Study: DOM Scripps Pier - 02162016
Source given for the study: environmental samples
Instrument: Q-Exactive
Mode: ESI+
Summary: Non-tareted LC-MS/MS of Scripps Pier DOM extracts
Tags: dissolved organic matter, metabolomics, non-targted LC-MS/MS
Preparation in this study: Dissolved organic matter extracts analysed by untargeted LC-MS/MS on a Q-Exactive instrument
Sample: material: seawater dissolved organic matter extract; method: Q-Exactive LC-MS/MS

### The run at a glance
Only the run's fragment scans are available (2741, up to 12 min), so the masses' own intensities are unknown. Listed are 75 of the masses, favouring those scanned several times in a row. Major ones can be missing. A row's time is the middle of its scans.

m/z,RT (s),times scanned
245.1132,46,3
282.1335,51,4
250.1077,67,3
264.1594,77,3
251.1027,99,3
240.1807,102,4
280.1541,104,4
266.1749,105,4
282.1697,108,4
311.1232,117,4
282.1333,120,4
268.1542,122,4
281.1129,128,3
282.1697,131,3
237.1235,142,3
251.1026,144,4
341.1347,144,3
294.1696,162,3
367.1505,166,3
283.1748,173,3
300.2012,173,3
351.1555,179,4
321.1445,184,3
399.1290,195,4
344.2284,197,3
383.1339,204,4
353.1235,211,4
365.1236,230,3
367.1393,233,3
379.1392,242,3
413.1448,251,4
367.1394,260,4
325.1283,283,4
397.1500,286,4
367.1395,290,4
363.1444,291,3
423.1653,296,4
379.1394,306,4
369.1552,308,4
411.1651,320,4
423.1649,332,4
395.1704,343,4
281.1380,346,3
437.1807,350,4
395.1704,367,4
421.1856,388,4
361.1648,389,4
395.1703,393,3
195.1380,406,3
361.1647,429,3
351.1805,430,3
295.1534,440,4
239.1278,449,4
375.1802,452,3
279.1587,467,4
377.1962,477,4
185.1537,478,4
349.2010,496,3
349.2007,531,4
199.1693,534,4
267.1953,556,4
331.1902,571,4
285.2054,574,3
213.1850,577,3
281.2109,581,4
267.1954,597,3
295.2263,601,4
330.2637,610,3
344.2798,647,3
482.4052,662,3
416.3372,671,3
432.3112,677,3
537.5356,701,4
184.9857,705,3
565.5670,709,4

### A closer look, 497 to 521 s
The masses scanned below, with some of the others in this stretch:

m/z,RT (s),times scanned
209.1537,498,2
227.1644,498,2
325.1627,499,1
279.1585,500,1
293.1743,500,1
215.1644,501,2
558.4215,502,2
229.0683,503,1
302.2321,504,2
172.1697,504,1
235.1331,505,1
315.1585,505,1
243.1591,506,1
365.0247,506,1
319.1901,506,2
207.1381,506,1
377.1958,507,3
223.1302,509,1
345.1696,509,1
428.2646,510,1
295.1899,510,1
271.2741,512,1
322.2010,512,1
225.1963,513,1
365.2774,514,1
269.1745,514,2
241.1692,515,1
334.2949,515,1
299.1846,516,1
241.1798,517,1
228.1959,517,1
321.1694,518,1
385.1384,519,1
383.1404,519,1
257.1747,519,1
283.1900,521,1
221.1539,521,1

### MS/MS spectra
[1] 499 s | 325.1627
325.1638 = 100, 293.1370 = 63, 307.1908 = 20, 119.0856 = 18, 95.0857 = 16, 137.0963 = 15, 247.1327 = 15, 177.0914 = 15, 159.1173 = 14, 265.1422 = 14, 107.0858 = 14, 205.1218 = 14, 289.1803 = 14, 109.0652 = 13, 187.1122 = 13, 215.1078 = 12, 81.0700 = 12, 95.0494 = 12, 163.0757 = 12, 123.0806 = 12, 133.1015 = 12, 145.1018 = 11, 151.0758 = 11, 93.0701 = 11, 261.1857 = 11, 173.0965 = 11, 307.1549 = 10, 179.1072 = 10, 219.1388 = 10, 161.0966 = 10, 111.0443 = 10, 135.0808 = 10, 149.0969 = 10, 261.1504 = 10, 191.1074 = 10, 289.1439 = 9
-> Best ion formula, uncertain: C15H26NaO6+. (p = 0.58).
Peaks: 325.1638 precursor; 293.1370 C14H22NaO5+; 265.1422 C13H22NaO4+; 247.1327 C15H19O3+; 219.1388 C14H19O2+; 215.1078 C14H15O2+; 205.1218 C13H17O2+; 191.1074 C12H15O2+; 187.1122 C13H15O+; 179.1072 C11H15O2+; 177.0914 C11H13O2+; 173.0965 C12H13O+; 163.0757 C10H11O2+; 161.0966 C11H13O+; 159.1173 C12H15+; 151.0758 C9H11O2+; 149.0969 C10H13O+; 145.1018 C11H13+; 137.0963 C9H13O+; 135.0808 C9H11O+; 133.1015 C10H13+; 123.0806 C8H11O+; 119.0856 C9H11+; 111.0443 C6H7O2+; 109.0652 C7H9O+; 107.0858 C8H11+; 95.0857 C7H11+; 95.0494 C6H7O+; 93.0701 C7H9+; 81.0700 C6H9+
Candidates for C15H26O6 [M+Na]+, with the chance of each: 0.19 4-methoxycarbonyl-2,4-dimethylundecanedioic acid, COC(=O)C(C)(CCCCCCC(=O)O)CC(C)C(=O)O; 0.81 not listed

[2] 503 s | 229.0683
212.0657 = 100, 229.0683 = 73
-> Ion C14H13OS+, likely [M+H]+ of C14H12OS; structure open. (p = 0.76).
Peaks: 229.0683 precursor; 212.0657 C14H12S+•
Candidates for C14H12OS [M+H]+, with the chance of each: 0.16 2,8-dimethyldibenzothiophene 5-oxide, Cc1ccc2c(c1)-c1cc(C)ccc1S2=O; 0.05 2-methyl-9H-thioxanthene 10-oxide, Cc1ccc2c(c1)Cc1ccccc1S2=O; 0.03 2-methylsulfinyl-9H-fluorene, CS(=O)c1ccc2c(c1)Cc1ccccc1-2; 0.03 3,7-dimethyldibenzothiophene 5-oxide, Cc1ccc2c(c1)S(=O)c1cc(C)ccc1-2; 0.73 not listed

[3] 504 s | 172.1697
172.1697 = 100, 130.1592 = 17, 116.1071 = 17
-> Ion C10H22NO+, likely [M+H]+ of C10H21NO; structure open. (p = 0.99). Likely class: Carboxylic acids and derivatives.
Peaks: 172.1697 precursor; 130.1592 C8H20N+; 116.1071 C6H14NO+
Candidates for C10H21NO [M+H]+, with the chance of each: 0.39 N,N-Dibutylacetamide, CCCCN(CCCC)C(C)=O; 0.61 not listed

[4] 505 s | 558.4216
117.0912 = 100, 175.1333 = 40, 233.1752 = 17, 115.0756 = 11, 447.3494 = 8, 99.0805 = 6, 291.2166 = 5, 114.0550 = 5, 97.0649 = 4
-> [M+NH4]+ of C27H56O10; best candidate, uncertain: PPG (9), CC(O)COC(C)COC(C)COC(C)COC(C)COC(C)COC(C)COC(C)COC(C)CO. (p = 0.66). Likely class: Organooxygen compounds.
Peaks: 291.2166 C15H31O5+; 233.1752 C12H25O4+; 175.1333 C9H19O3+; 117.0912 C6H13O2+; 115.0756 C6H11O2+; 99.0805 C6H11O+; 97.0649 C6H9O+
Candidates for C27H56O10 [M+NH4]+, with the chance of each: 0.66 PPG (9), CC(O)COC(C)COC(C)COC(C)COC(C)COC(C)COC(C)COC(C)COC(C)CO; 0.34 not listed

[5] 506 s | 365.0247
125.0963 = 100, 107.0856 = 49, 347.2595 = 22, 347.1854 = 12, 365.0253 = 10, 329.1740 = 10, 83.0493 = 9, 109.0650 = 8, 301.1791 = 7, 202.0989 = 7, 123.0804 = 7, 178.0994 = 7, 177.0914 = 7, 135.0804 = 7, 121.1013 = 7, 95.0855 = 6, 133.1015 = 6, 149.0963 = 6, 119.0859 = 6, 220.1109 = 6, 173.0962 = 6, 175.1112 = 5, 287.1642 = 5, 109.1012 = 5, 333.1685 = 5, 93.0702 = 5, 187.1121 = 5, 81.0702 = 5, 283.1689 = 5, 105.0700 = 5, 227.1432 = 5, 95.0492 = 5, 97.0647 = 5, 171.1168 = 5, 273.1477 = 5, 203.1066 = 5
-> Small ions: 149.0963 C10H13O+, 135.0804 C9H11O+, 133.1015 C10H13+, 125.0963 C8H13O+, 123.0804 C8H11O+, 121.1013 C9H13+, 119.0859 C9H11+, 109.1012 C8H13+, 109.0650 C7H9O+, 107.0856 C8H11+, 105.0700 C8H9+, 95.0855 C7H11+, 93.0702 C7H9+, 83.0493 C5H7O+, 81.0702 C6H9+. Ranked ion formulas (unconfirmed): C14H14BrN4O3+, score 0.12. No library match.

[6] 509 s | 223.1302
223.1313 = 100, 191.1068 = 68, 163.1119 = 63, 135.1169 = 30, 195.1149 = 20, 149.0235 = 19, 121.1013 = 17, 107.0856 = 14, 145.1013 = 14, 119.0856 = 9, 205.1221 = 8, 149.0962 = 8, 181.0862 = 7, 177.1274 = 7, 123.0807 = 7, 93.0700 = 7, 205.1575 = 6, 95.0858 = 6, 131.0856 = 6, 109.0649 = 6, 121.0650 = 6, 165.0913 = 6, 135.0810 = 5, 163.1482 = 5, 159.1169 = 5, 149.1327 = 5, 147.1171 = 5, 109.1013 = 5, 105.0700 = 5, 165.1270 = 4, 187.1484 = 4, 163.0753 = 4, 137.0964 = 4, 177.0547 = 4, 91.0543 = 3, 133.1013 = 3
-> Ion C11H20NaO3+, likely [M+Na]+ of C11H20O3; structure open. This ion alone may not settle the call. (p = 0.91).
Peaks: 223.1313 precursor; 165.1270 C11H17O+; 163.1119 C11H15O+; 149.1327 C11H17+; 149.0962 C10H13O+; 147.1171 C11H15+; 145.1013 C11H13+; 137.0964 C9H13O+; 135.1169 C10H15+; 135.0810 C9H11O+; 133.1013 C10H13+; 131.0856 C10H11+; 123.0807 C8H11O+; 121.1013 C9H13+; 121.0650 C8H9O+; 119.0856 C9H11+; 109.1013 C8H13+; 109.0649 C7H9O+; 107.0856 C8H11+; 105.0700 C8H9+; 95.0858 C7H11+; 93.0700 C7H9+; 91.0543 C7H7+

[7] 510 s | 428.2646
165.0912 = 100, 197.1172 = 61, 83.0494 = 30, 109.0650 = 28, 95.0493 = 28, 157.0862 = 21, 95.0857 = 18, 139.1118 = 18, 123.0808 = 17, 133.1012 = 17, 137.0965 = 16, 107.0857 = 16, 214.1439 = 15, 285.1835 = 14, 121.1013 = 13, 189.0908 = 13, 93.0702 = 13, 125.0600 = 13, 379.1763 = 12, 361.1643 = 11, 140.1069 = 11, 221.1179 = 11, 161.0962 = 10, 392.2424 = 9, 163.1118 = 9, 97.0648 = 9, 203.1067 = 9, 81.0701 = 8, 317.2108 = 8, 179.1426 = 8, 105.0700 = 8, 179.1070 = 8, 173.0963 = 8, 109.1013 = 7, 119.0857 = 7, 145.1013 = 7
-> Ion C22H38NO7+, likely [M+H]+ of C22H37NO7; structure open. (p = 0.88).
Peaks: 392.2424 C22H34NO5+; 317.2108 C20H29O3+; 221.1179 C13H17O3+; 214.1439 C11H20NO3+; 203.1067 C13H15O2+; 197.1172 C11H17O3+; 189.0908 C12H13O2+; 179.1426 C12H19O+; 179.1070 C11H15O2+; 173.0963 C12H13O+; 165.0912 C10H13O2+; 163.1118 C11H15O+; 161.0962 C11H13O+; 157.0862 C8H13O3+; 145.1013 C11H13+; 140.1069 C8H14NO+; 139.1118 C9H15O+; 137.0965 C9H13O+; 133.1012 C10H13+; 125.0600 C7H9O2+; 123.0808 C8H11O+; 121.1013 C9H13+; 119.0857 C9H11+; 109.1013 C8H13+; 109.0650 C7H9O+; 107.0857 C8H11+; 105.0700 C8H9+; 97.0648 C6H9O+; 95.0857 C7H11+; 95.0493 C6H7O+; 93.0702 C7H9+; 83.0494 C5H7O+; 81.0701 C6H9+

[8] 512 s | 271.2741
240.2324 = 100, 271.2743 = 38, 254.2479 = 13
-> [M+H]+ of C16H34N2O; a weak lead is N-[3-(methylamino)propyl]dodecanamide, CCCCCCCCCCCC(=O)NCCCNC or something close to it. (p = 0.67).
Peaks: 271.2743 precursor; 254.2479 C16H32NO+; 240.2324 C15H30NO+

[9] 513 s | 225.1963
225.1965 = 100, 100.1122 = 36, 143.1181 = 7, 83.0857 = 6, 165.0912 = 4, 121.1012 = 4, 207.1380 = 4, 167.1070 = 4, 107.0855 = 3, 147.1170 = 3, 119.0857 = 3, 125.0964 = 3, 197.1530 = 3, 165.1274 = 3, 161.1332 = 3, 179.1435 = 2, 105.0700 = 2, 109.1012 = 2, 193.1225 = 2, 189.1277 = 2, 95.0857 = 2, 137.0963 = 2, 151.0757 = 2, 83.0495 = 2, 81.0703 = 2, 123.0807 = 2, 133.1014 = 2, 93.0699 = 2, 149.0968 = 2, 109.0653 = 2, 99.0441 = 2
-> Likely Dicyclohexylurea, O=C(NC1CCCCC1)NC1CCCCC1 (C13H24N2O, [M+H]+). (p = 0.70).
Peaks: 225.1965 precursor; 179.1435 C12H19O+; 165.1274 C11H17O+; 161.1332 C12H17+; 147.1170 C11H15+; 143.1181 C7H15N2O+ (*NC(=O)NC1CCCCC1); 137.0963 C9H13O+; 133.1014 C10H13+; 125.0964 C8H13O+; 123.0807 C8H11O+; 121.1012 C9H13+; 119.0857 C9H11+; 109.1012 C8H13+; 109.0653 C7H9O+; 107.0855 C8H11+; 105.0700 C8H9+; 100.1122 C6H14N+ (*NC1CCCCC1); 95.0857 C7H11+; 93.0699 C7H9+; 83.0857 C6H11+ (*C1CCCCC1); 83.0495 C5H7O+; 81.0703 C6H9+
Candidates for C13H24N2O [M+H]+, with the chance of each: 0.70 Dicyclohexylurea, O=C(NC1CCCCC1)NC1CCCCC1; 0.30 not listed

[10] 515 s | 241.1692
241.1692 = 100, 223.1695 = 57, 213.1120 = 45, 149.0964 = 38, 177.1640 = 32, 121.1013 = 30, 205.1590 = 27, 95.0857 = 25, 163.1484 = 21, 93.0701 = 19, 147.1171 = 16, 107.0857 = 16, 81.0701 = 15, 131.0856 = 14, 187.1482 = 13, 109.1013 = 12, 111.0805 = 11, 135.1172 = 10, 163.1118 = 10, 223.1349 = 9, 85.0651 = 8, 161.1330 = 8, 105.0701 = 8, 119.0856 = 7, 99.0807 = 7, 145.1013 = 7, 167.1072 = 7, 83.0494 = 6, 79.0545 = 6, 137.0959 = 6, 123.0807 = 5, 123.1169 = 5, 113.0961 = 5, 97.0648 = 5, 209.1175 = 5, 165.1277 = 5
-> Small ions: 167.1072 C10H15O2+, 165.1277 C11H17O+, 163.1484 C12H19+, 161.1330 C12H17+, 147.1171 C11H15+, 145.1013 C11H13+, 135.1172 C10H15+, 131.0856 C10H11+, 123.1169 C9H15+, 121.1013 C9H13+, 119.0856 C9H11+, 109.1013 C8H13+, 107.0857 C8H11+, 105.0701 C8H9+, 95.0857 C7H11+, 93.0701 C7H9+, 81.0701 C6H9+, 79.0545 C6H7+. No formula scored well. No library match.

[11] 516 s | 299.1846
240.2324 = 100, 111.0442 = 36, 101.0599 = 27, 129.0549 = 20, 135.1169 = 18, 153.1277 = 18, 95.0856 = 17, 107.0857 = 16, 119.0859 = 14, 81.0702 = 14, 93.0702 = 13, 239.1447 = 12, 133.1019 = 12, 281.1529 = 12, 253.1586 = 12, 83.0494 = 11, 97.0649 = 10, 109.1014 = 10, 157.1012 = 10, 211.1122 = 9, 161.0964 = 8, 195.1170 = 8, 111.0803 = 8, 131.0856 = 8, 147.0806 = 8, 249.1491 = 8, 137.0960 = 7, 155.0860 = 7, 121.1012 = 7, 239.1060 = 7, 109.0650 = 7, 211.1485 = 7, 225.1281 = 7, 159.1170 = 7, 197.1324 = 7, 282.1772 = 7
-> Ion formula C16H27O5+; adduct and structure open. (p = 1.00).
Peaks: 249.1491 C15H21O3+; 211.1122 C15H15O+; 197.1324 C15H17+; 195.1170 C15H15+; 161.0964 C11H13O+; 159.1170 C12H15+; 157.1012 C12H13+; 155.0860 C12H11+; 153.1277 C10H17O+; 147.0806 C10H11O+; 137.0960 C9H13O+; 135.1169 C10H15+; 133.1019 C10H13+; 131.0856 C10H11+; 129.0549 C6H9O3+; 121.1012 C9H13+; 119.0859 C9H11+; 111.0803 C7H11O+; 111.0442 C6H7O2+; 109.1014 C8H13+; 109.0650 C7H9O+; 107.0857 C8H11+; 101.0599 C5H9O2+; 97.0649 C6H9O+; 95.0856 C7H11+; 93.0702 C7H9+; 83.0494 C5H7O+; 81.0702 C6H9+

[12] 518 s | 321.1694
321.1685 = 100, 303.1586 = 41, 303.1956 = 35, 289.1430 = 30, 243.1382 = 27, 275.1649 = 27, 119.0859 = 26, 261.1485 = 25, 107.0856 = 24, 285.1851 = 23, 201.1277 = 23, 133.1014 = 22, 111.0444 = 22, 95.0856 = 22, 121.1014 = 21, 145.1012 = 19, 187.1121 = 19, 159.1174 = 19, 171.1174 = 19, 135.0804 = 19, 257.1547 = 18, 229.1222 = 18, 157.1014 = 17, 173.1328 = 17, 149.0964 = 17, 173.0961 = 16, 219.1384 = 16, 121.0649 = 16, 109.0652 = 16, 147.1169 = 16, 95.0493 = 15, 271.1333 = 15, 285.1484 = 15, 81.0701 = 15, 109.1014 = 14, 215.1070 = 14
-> Ion C18H25O5+, likely [M+H]+ of C18H24O5; structure open. (p = 0.85).
Peaks: 321.1685 precursor; 303.1586 C18H23O4+; 289.1430 C17H21O4+; 285.1484 C18H21O3+; 275.1649 C17H23O3+; 271.1333 C17H19O3+; 261.1485 C16H21O3+; 257.1547 C17H21O2+; 243.1382 C16H19O2+; 229.1222 C15H17O2+; 219.1384 C14H19O2+; 215.1070 C14H15O2+; 201.1277 C14H17O+; 187.1121 C13H15O+; 173.1328 C13H17+; 173.0961 C12H13O+; 171.1174 C13H15+; 159.1174 C12H15+; 157.1014 C12H13+; 149.0964 C10H13O+; 147.1169 C11H15+; 145.1012 C11H13+; 135.0804 C9H11O+; 133.1014 C10H13+; 121.1014 C9H13+; 121.0649 C8H9O+; 119.0859 C9H11+; 111.0444 C6H7O2+; 109.1014 C8H13+; 109.0652 C7H9O+; 107.0856 C8H11+; 95.0856 C7H11+; 95.0493 C6H7O+; 81.0701 C6H9+

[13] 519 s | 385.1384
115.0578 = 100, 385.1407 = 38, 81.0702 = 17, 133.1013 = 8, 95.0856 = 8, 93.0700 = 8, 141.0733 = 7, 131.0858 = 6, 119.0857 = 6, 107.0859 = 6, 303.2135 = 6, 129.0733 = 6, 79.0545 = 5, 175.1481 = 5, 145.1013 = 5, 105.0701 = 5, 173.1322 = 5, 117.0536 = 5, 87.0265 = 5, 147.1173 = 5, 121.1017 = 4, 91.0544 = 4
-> Small ions: 145.1013 C11H13+, 133.1013 C10H13+, 131.0858 C10H11+, 119.0857 C9H11+, 107.0859 C8H11+, 95.0856 C7H11+, 93.0700 C7H9+, 81.0702 C6H9+, 79.0545 C6H7+. Ranked ion formulas (unconfirmed): C23H26ClOS+, score 0.11. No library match.

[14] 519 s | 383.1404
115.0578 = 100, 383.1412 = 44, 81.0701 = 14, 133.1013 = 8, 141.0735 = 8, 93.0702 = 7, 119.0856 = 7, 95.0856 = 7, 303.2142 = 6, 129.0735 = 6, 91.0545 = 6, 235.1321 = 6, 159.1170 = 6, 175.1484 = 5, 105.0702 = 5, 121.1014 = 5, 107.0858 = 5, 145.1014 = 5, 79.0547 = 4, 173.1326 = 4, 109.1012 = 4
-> Small ions: 159.1170 C12H15+, 133.1013 C10H13+, 119.0856 C9H11+, 105.0702 C8H9+, 95.0856 C7H11+, 93.0702 C7H9+, 91.0545 C7H7+, 81.0701 C6H9+. No formula scored well. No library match.

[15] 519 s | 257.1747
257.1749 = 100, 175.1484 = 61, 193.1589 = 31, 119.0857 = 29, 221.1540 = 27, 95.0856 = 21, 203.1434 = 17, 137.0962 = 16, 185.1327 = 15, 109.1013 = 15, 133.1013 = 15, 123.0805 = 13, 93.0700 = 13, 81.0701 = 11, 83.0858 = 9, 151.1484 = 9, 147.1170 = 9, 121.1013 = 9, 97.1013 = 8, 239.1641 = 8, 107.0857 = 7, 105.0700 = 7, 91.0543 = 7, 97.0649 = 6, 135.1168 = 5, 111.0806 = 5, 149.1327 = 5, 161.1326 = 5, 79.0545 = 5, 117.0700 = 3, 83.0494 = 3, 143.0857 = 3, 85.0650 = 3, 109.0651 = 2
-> Tentatively the lipid FA 14:2;O2 (C14H24O4, [M+H]+). (p = 0.66).
Peaks: 257.1749 precursor; 239.1641 C14H23O3+; 221.1540 C14H21O2+; 203.1434 C14H19O+; 193.1589 C13H21O+; 185.1327 C14H17+; 175.1484 C13H19+; 161.1326 C12H17+; 151.1484 C11H19+; 149.1327 C11H17+; 147.1170 C11H15+; 143.0857 C11H11+; 137.0962 C9H13O+; 135.1168 C10H15+; 133.1013 C10H13+; 123.0805 C8H11O+; 121.1013 C9H13+; 119.0857 C9H11+; 117.0700 C9H9+; 111.0806 C7H11O+; 109.1013 C8H13+; 109.0651 C7H9O+; 107.0857 C8H11+; 105.0700 C8H9+; 97.1013 C7H13+; 97.0649 C6H9O+; 95.0856 C7H11+; 93.0700 C7H9+; 91.0543 C7H7+; 85.0650 C5H9O+; 83.0858 C6H11+; 83.0494 C5H7O+; 81.0701 C6H9+; 79.0545 C6H7+

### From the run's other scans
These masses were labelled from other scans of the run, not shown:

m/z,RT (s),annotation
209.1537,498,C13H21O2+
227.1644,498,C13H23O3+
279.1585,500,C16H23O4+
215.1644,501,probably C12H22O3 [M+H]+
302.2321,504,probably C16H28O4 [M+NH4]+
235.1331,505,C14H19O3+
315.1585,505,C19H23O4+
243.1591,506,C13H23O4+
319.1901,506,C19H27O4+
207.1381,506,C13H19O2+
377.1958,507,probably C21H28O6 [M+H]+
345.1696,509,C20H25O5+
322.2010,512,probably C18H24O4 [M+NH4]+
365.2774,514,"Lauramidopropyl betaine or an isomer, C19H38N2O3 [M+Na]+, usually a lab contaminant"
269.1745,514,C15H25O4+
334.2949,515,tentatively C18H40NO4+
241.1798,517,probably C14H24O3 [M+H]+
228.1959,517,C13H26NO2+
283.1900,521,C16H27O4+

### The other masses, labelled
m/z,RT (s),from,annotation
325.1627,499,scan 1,tentatively C15H26NaO6+
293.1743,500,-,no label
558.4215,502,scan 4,"tentatively PPG (9), C27H56O10 [M+NH4]+, usually a lab contaminant"
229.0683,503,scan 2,probably C14H12OS [M+H]+
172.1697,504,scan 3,probably C10H21NO [M+H]+
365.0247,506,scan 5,no label
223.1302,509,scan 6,probably C11H20O3 [M+Na]+
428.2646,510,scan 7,probably C22H37NO7 [M+H]+
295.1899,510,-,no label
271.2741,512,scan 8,"tentatively N-[3-(methylamino)propyl]dodecanamide or an isomer, C16H34N2O [M+H]+, usually a lab contaminant"
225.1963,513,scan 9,"likely Dicyclohexylurea, C13H24N2O [M+H]+, usually a lab contaminant"
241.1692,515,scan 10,no label
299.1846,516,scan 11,C16H27O5+
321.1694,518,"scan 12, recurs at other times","probably C18H24O5 [M+H]+ (perhaps background, or a peak's tail)"
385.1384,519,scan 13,no label
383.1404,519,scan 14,no label
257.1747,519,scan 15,"tentatively FA 14:2;O2, C14H24O4 [M+H]+"
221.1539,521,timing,probably [M+H-2H2O]+ of the molecule that gives 257.1747 (tentatively FA 14:2;O2)

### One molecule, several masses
- At 519 s, 2 masses probably come from one molecule, tentatively FA 14:2;O2 (C14H24O4): 257.1747 [M+H]+ and 221.1539 [M+H-2H2O]+.